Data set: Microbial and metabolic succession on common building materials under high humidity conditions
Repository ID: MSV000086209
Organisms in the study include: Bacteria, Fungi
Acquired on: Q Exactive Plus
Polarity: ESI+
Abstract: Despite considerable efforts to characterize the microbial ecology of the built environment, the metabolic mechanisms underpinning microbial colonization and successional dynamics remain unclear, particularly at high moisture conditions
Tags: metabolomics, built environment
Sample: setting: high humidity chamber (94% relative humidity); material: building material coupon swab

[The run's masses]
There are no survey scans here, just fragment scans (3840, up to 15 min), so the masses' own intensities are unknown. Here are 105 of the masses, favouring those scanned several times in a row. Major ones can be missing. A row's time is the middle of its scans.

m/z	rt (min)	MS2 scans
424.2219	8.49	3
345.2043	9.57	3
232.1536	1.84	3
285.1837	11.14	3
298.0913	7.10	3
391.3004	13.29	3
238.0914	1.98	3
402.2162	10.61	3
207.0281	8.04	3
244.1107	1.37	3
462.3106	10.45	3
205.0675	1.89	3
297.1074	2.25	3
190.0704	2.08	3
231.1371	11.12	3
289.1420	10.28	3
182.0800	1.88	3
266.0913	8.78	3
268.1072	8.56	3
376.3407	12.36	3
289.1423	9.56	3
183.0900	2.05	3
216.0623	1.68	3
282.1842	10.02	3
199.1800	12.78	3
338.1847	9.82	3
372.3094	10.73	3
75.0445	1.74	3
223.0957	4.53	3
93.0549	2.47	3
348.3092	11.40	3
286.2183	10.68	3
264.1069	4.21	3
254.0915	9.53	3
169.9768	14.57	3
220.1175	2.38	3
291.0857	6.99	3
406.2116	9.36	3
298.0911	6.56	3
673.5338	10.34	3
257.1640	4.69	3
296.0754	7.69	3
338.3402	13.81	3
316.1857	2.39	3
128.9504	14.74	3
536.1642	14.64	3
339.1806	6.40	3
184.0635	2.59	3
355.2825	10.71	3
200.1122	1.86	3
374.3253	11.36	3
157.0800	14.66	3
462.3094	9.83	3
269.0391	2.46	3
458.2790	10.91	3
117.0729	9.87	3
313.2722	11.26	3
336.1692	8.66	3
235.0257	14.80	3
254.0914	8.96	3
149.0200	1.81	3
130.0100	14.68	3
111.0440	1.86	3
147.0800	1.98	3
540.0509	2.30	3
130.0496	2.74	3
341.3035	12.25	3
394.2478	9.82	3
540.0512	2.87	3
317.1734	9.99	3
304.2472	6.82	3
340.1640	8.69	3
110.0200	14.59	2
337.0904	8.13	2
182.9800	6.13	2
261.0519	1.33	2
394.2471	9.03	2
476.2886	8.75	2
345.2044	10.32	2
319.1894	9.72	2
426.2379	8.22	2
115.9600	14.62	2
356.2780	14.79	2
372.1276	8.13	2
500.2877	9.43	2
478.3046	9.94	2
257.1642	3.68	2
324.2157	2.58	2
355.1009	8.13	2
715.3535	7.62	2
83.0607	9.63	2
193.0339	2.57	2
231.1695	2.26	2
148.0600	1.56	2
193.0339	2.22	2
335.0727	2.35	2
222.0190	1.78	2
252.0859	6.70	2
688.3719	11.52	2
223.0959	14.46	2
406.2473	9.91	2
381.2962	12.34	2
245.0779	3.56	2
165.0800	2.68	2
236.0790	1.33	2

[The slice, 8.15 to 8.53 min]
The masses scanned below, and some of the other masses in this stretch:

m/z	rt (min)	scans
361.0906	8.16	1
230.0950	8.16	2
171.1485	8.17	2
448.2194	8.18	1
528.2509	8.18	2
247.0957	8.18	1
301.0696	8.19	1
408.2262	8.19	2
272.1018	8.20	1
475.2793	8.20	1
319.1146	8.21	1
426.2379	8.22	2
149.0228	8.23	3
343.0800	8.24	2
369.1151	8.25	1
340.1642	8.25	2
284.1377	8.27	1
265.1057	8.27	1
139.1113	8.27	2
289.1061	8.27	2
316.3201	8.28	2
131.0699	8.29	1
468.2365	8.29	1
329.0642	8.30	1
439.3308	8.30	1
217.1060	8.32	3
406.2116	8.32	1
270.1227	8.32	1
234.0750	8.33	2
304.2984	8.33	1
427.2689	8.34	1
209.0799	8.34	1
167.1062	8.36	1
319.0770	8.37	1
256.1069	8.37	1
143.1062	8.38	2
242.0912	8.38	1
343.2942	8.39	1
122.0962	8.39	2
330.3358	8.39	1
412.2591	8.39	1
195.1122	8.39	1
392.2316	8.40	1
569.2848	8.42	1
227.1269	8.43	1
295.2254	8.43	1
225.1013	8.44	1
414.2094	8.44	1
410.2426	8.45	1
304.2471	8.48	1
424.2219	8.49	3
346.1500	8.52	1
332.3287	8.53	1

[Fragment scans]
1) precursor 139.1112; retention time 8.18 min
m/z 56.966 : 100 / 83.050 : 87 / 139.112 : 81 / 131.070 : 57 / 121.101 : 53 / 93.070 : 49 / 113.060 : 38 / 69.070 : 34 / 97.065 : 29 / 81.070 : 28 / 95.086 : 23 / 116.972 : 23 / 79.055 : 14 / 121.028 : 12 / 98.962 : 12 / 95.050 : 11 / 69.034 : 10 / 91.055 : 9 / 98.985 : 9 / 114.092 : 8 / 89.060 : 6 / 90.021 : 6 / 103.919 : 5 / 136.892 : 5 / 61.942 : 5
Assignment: The ion is C9H15O+. Estimated probability 1.00.
Peaks: 139.112 C9H15O+ precursor | 121.101 C9H13+ (loss of H2O) | 97.065 C6H9O+ (loss of C3H6) | 95.086 C7H11+ (loss of C2H4O) | 95.050 C6H7O+ (loss of C3H8) | 93.070 C7H9+ (loss of C2H6O) | 91.055 C7H7+ | 83.050 C5H7O+ (loss of C4H8) | 81.070 C6H9+ (loss of C3H6O) | 79.055 C6H7+ (loss of C3H8O) | 69.070 C5H9+ (loss of C4H6O) | 69.034 C4H5O+ (loss of C5H10)

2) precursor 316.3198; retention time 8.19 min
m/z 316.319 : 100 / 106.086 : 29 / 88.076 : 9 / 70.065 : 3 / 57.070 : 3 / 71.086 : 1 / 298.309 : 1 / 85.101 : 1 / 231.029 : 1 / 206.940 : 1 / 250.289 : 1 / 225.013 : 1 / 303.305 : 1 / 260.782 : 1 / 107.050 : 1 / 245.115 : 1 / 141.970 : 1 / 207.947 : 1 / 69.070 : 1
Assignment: The ion is C19H42NO2+. Estimated probability 1.00.
Peaks: 316.319 C19H42NO2+ precursor | 71.086 C5H11+ | 57.070 C4H9+

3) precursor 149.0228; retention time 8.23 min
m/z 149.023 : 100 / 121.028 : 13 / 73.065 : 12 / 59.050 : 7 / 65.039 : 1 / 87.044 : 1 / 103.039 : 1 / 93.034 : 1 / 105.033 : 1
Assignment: The ion is C8H5O3+.

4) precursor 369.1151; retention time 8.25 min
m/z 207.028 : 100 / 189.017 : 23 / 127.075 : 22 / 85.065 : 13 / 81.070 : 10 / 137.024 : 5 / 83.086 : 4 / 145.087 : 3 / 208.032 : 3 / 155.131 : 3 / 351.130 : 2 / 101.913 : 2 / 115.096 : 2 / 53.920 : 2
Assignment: Small ions: 85.065 C5H9O+, 81.070 C6H9+.

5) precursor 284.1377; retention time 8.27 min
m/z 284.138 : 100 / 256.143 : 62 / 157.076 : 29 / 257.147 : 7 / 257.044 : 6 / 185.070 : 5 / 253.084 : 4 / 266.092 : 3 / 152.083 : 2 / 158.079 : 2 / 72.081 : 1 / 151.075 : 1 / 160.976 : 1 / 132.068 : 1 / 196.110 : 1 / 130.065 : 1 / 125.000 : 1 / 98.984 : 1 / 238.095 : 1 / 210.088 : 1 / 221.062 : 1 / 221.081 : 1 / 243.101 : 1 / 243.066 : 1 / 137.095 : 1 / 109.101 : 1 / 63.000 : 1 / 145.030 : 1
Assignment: Best ion formula, uncertain: C16H18N3O2+. Estimated probability 0.59.
Peaks: 284.138 C16H18N3O2+ precursor | 256.143 C15H18N3O+ (loss of CO) | 157.076 C10H9N2+

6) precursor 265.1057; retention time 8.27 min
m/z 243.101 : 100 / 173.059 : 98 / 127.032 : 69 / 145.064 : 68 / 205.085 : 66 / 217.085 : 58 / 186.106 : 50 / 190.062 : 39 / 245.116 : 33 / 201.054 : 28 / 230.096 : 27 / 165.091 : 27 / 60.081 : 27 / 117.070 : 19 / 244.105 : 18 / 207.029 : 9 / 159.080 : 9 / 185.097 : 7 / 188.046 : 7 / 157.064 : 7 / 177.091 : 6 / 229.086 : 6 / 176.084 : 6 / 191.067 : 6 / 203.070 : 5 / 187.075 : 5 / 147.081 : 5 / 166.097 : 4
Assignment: Best ion formula, uncertain: C14H17O5+. Estimated probability 0.83.
Peaks: 229.086 C14H13O3+ (loss of 2 H2O) | 217.085 C13H13O3+ (loss of CH4O2) | 207.029 C10H7O5+ (loss of C4H10) | 205.085 C12H13O3+ (loss of C2H4O2) | 203.070 C12H11O3+ (loss of C2H6O2) | 201.054 C12H9O3+ | 190.062 C11H10O3+• | 187.075 C12H11O2+ (loss of C2H6O3) | 185.097 C13H13O+ (loss of CH4O4) | 177.091 C11H13O2+ (loss of C3H4O3) | 173.059 C11H9O2+ (loss of C3H8O3) | 165.091 C10H13O2+ | 159.080 C11H11O+ | 157.064 C11H9O+ | 147.081 C10H11O+ | 145.064 C10H9O+ | 117.070 C9H9+

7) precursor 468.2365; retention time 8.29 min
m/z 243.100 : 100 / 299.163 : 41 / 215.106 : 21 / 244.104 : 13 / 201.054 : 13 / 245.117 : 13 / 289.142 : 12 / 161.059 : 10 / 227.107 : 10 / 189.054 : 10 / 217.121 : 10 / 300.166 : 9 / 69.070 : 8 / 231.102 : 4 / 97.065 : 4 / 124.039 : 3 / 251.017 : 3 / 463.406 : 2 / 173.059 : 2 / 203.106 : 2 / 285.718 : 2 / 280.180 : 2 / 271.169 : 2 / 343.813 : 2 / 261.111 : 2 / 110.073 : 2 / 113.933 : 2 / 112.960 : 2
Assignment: The ion is C27H34NO6+. Estimated probability 0.90.
Peaks: 299.163 C19H23O3+ | 245.117 C15H17O3+ | 243.100 C15H15O3+ | 227.107 C15H15O2+ | 217.121 C14H17O2+ | 215.106 C14H15O2+ | 201.054 C12H9O3+ | 189.054 C11H9O3+ | 161.059 C10H9O2+ | 69.070 C5H9+

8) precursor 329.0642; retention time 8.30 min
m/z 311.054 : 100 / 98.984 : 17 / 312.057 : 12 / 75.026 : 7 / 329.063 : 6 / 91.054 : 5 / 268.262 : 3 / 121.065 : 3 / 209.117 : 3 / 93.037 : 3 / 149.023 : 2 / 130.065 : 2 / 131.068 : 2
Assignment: Likely formula C17H12O7 ([M+H]+, ion C17H13O7+). Estimated probability 0.88.
Peaks: 329.063 C17H13O7+ precursor | 311.054 C17H11O6+ (loss of H2O) | 91.054 C7H7+

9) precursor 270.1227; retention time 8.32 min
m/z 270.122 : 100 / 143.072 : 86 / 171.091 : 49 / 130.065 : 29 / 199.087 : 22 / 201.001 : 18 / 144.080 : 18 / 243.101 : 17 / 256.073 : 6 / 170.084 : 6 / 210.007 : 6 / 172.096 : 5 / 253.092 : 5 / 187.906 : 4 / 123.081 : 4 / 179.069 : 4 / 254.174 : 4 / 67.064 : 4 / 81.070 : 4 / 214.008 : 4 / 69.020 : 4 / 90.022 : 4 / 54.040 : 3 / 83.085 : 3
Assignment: Likely formula C15H15N3O2 ([M+H]+, ion C15H16N3O2+). Estimated probability 0.93.
Peaks: 270.122 C15H16N3O2+ precursor | 243.101 C13H13N3O2+• | 199.087 C12H11N2O+ (loss of C3H5NO) | 171.091 C11H11N2+ (loss of C4H5NO2) | 144.080 C10H10N+ | 143.072 C10H9N+• | 130.065 C9H8N+ | 123.081 C8H11O+ | 81.070 C6H9+
Structure candidates for C15H15N3O2 [M+H]+, most likely first: CC1NC(=O)C2Cc3c([nH]c4ccccc34)CN2C1=O, p=0.24 | other, p=0.76

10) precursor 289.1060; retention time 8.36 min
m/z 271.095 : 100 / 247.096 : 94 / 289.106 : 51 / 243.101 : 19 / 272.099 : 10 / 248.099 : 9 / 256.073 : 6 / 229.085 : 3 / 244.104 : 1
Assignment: Likely formula C16H16O5 ([M+H]+, ion C16H17O5+). Estimated probability 0.97.
Peaks: 289.106 C16H17O5+ precursor | 271.095 C16H15O4+ (loss of H2O) | 247.096 C14H15O4+ (loss of C2H2O) | 243.101 C15H15O3+ (loss of CH2O2)
Structure candidates for C16H16O5 [M+H]+, most likely first: COc1cc(O)cc2cc3c(c(O)c12)C(=O)CC(C)(O)C3, p=0.07 | Torosachrysone, COc1cc(O)c2c(O)c3c(cc2c1)CC(C)(O)CC3=O, p=0.04 | other, p=0.89

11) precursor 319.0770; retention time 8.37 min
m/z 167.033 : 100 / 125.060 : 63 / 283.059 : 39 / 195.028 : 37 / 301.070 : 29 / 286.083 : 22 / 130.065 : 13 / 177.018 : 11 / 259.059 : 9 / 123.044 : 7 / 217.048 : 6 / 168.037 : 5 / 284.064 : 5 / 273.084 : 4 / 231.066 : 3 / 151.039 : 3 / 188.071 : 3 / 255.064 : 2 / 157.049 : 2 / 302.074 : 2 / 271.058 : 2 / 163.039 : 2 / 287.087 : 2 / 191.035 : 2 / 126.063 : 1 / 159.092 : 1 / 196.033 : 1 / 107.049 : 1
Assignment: Small ions: 125.060 C7H9O2+.

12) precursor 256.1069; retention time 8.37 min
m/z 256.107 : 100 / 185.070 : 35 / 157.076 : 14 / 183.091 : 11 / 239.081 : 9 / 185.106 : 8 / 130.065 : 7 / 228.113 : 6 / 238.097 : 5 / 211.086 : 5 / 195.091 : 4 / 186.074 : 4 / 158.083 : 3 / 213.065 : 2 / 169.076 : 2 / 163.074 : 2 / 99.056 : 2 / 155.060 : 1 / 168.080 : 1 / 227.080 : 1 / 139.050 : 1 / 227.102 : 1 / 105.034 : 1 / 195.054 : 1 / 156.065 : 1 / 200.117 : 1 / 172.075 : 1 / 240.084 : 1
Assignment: The ion is C14H14N3O2+. Estimated probability 1.00.
Peaks: 256.107 C14H14N3O2+ precursor | 239.081 C14H11N2O2+ (loss of NH3) | 238.097 C14H12N3O+ (loss of H2O) | 228.113 C13H14N3O+ (loss of CO) | 213.065 C12H9N2O2+ (loss of C2H5N) | 211.086 C13H11N2O+ (loss of CH3NO) | 195.091 C13H11N2+ (loss of CH3NO2) | 185.106 C12H13N2+ (loss of C2HNO2) | 185.070 C11H9N2O+ (loss of C3H5NO) | 183.091 C12H11N2+ (loss of C2H3NO2) | 169.076 C11H9N2+ (loss of C3H5NO2) | 168.080 C12H10N+ (loss of C2H4N2O2) | 163.074 C10H11O2+ (loss of C4H3N3) | 157.076 C10H9N2+ (loss of C4H5NO2) | 155.060 C10H7N2+ | 130.065 C9H8N+ | 99.056 C4H7N2O+

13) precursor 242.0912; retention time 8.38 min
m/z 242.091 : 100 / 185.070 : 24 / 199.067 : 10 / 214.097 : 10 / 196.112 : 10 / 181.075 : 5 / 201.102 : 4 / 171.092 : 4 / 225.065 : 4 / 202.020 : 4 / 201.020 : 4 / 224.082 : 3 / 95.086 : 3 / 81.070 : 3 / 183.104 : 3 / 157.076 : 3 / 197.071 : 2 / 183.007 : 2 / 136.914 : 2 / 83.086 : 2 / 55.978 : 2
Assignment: Precursor loses NH3 to 225.065, H2O to 224.082, CO to 214.097, CH3NO to 197.071. Small ions: 171.092 C11H11N2+, 157.076 C10H9N2+, 95.086 C7H11+, 83.086 C6H11+, 81.070 C6H9+.

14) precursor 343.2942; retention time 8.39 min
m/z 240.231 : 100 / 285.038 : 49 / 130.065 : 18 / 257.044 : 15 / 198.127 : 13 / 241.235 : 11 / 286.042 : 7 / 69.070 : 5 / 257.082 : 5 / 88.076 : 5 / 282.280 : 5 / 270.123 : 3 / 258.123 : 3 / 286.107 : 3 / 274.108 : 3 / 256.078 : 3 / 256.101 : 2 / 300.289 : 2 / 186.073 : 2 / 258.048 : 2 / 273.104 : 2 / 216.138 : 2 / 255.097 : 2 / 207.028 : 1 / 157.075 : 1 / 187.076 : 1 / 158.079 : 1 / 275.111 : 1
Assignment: The ion is C19H39N2O3+. Estimated probability 0.98. Class: Carboxylic acids and derivatives.
Peaks: 282.280 C18H36NO+ (loss of CH3NO2) | 240.231 C15H30NO+ | 130.065 C9H8N+ | 88.076 C4H10NO+ | 69.070 C5H9+

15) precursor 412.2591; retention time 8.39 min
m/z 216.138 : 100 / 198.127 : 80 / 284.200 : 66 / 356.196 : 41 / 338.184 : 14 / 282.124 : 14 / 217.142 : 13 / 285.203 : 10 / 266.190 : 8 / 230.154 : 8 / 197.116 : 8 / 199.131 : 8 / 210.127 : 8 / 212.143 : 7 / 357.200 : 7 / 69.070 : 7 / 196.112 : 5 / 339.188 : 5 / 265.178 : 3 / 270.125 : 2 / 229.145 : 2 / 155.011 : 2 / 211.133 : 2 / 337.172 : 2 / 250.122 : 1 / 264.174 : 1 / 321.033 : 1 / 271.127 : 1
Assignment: Likely formula C24H33N3O3 ([M+H]+, ion C24H34N3O3+). Estimated probability 0.99. Class: Carboxylic acids and derivatives.
Peaks: 356.196 C20H26N3O3+ (loss of C4H8) | 284.200 C19H26NO+ | 282.124 C16H16N3O2+ | 266.190 C19H24N+ | 230.154 C15H20NO+ | 216.138 C14H18NO+ | 212.143 C15H18N+ | 210.127 C15H16N+ | 198.127 C14H16N+ | 196.112 C14H14N+ | 69.070 C5H9+

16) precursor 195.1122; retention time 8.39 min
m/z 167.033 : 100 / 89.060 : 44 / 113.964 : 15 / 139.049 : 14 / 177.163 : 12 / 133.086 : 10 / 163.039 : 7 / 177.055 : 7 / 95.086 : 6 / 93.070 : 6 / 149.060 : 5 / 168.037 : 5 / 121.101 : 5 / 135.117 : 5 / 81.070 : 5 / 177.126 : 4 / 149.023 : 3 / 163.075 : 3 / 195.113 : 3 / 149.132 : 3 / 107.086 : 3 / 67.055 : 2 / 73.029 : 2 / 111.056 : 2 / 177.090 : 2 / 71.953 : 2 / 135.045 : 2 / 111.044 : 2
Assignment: Likely formula C10H14N2O2 ([M+H]+, ion C10H15N2O2+). Some main peaks are unassigned, so the spectrum may be mixed.

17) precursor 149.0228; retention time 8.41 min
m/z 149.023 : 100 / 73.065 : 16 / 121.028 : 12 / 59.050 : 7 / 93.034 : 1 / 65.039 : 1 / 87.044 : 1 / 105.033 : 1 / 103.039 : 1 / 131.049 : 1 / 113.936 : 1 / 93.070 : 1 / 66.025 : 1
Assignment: The ion is C8H5O3+. A better scan would help confirm this.

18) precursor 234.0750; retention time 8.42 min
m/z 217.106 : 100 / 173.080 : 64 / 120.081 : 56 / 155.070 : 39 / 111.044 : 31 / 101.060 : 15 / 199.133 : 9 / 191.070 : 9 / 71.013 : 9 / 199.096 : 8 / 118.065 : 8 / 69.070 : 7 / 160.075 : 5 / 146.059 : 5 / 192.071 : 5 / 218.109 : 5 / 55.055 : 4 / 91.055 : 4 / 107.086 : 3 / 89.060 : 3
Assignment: Best ion formula, uncertain: C12H12NO4+. Another ion of the same compound would help confirm this. Some main peaks are unassigned, so the spectrum may be mixed.

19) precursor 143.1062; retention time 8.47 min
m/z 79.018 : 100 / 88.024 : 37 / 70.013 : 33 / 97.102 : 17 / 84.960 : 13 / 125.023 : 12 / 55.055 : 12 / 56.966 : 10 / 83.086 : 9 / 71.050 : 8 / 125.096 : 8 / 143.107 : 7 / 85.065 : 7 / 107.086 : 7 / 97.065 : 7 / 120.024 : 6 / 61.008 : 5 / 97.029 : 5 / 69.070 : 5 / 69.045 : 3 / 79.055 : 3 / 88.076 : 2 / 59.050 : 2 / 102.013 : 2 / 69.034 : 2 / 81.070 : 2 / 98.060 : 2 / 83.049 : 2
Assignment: Likely formula C8H14O2 ([M+H]+, ion C8H15O2+). Some main peaks are unassigned, so the spectrum may be mixed.

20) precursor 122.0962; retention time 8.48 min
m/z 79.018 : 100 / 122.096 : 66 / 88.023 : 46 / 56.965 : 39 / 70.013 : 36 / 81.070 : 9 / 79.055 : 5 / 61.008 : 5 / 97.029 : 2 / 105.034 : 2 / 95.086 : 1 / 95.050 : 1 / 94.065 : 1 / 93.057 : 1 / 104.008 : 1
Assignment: The ion is C8H12N+. A better scan would help confirm this. Some main peaks are unassigned, so the spectrum may be mixed.

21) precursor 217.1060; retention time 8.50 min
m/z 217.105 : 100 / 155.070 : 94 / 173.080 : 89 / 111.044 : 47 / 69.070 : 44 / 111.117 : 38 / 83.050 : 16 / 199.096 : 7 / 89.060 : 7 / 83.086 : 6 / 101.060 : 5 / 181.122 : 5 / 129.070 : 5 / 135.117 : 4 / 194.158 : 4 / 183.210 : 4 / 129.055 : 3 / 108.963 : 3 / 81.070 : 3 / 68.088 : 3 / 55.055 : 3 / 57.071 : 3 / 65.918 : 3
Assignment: Candidate ion formulas, none certain: C10H17O5+ 0.83. If right, neutral C10H16O5, [M+H]+. If C10H17O5+: peaks explained: 199.096 C10H15O4+, 173.080 C8H13O4+, 155.070 C8H11O3+, 111.117 C8H15+, 111.044 C6H7O2+, 101.060 C5H9O2+, 89.060 C4H9O2+, 83.086 C6H11+, 83.050 C5H7O+, 69.070 C5H9+.

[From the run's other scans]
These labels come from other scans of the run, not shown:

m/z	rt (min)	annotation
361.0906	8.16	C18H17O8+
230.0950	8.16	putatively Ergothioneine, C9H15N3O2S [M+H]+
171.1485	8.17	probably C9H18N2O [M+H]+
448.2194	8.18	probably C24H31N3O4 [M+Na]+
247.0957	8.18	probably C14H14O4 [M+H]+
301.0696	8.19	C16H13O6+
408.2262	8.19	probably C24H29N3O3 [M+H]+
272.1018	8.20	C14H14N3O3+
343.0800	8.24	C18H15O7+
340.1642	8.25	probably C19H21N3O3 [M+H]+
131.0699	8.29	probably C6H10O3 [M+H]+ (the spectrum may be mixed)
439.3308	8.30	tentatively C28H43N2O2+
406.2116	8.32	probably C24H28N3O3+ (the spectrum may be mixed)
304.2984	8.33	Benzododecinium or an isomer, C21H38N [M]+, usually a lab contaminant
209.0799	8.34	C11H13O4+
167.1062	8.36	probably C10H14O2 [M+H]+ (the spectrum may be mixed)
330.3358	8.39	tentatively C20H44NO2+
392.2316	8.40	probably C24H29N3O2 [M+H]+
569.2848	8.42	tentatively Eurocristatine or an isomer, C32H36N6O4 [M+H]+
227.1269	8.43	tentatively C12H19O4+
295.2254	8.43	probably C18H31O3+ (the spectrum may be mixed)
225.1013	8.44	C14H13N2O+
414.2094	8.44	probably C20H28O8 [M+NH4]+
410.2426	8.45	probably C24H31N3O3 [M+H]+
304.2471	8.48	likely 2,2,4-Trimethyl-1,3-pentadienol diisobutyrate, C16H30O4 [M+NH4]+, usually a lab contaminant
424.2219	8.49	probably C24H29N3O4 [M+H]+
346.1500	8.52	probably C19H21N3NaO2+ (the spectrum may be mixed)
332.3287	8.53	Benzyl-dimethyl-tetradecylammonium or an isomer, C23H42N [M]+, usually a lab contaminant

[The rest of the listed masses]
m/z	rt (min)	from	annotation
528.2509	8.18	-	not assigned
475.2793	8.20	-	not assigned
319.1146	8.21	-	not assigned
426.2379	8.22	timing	probably [M+H]+ of the molecule that gives 448.2194 (C24H31N3O4)
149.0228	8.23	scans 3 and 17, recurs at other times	probably C8H5O3+ (perhaps background, or a peak's tail)
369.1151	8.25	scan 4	not assigned
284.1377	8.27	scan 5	tentatively C16H18N3O2+
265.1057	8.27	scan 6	tentatively C14H17O5+
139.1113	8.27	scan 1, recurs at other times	C9H15O+ (perhaps background, or a peak's tail)
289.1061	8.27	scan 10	probably C16H16O5 [M+H]+
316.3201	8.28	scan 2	C19H42NO2+
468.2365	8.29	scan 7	C27H34NO6+
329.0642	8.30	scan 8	probably C17H12O7 [M+H]+
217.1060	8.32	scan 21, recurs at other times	not assigned (perhaps background, or a peak's tail)
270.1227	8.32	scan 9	probably C15H15N3O2 [M+H]+
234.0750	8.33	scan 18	tentatively C12H12NO4+ (the spectrum may be mixed)
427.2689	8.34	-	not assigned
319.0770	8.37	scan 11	not assigned
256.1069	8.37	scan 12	C14H14N3O2+
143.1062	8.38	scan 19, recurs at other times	probably C8H14O2 [M+H]+ (the spectrum may be mixed) (perhaps background, or a peak's tail)
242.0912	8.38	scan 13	not assigned
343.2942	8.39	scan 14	C19H39N2O3+
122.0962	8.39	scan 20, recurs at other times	probably C8H12N+ (the spectrum may be mixed) (perhaps background, or a peak's tail)
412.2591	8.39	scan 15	probably C24H33N3O3 [M+H]+
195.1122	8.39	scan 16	probably C10H14N2O2 [M+H]+ (the spectrum may be mixed)

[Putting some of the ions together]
- At 8.18 min, 2 masses probably come from one molecule, C24H31N3O4: 448.2194 [M+Na]+ and 426.2379 [M+H]+.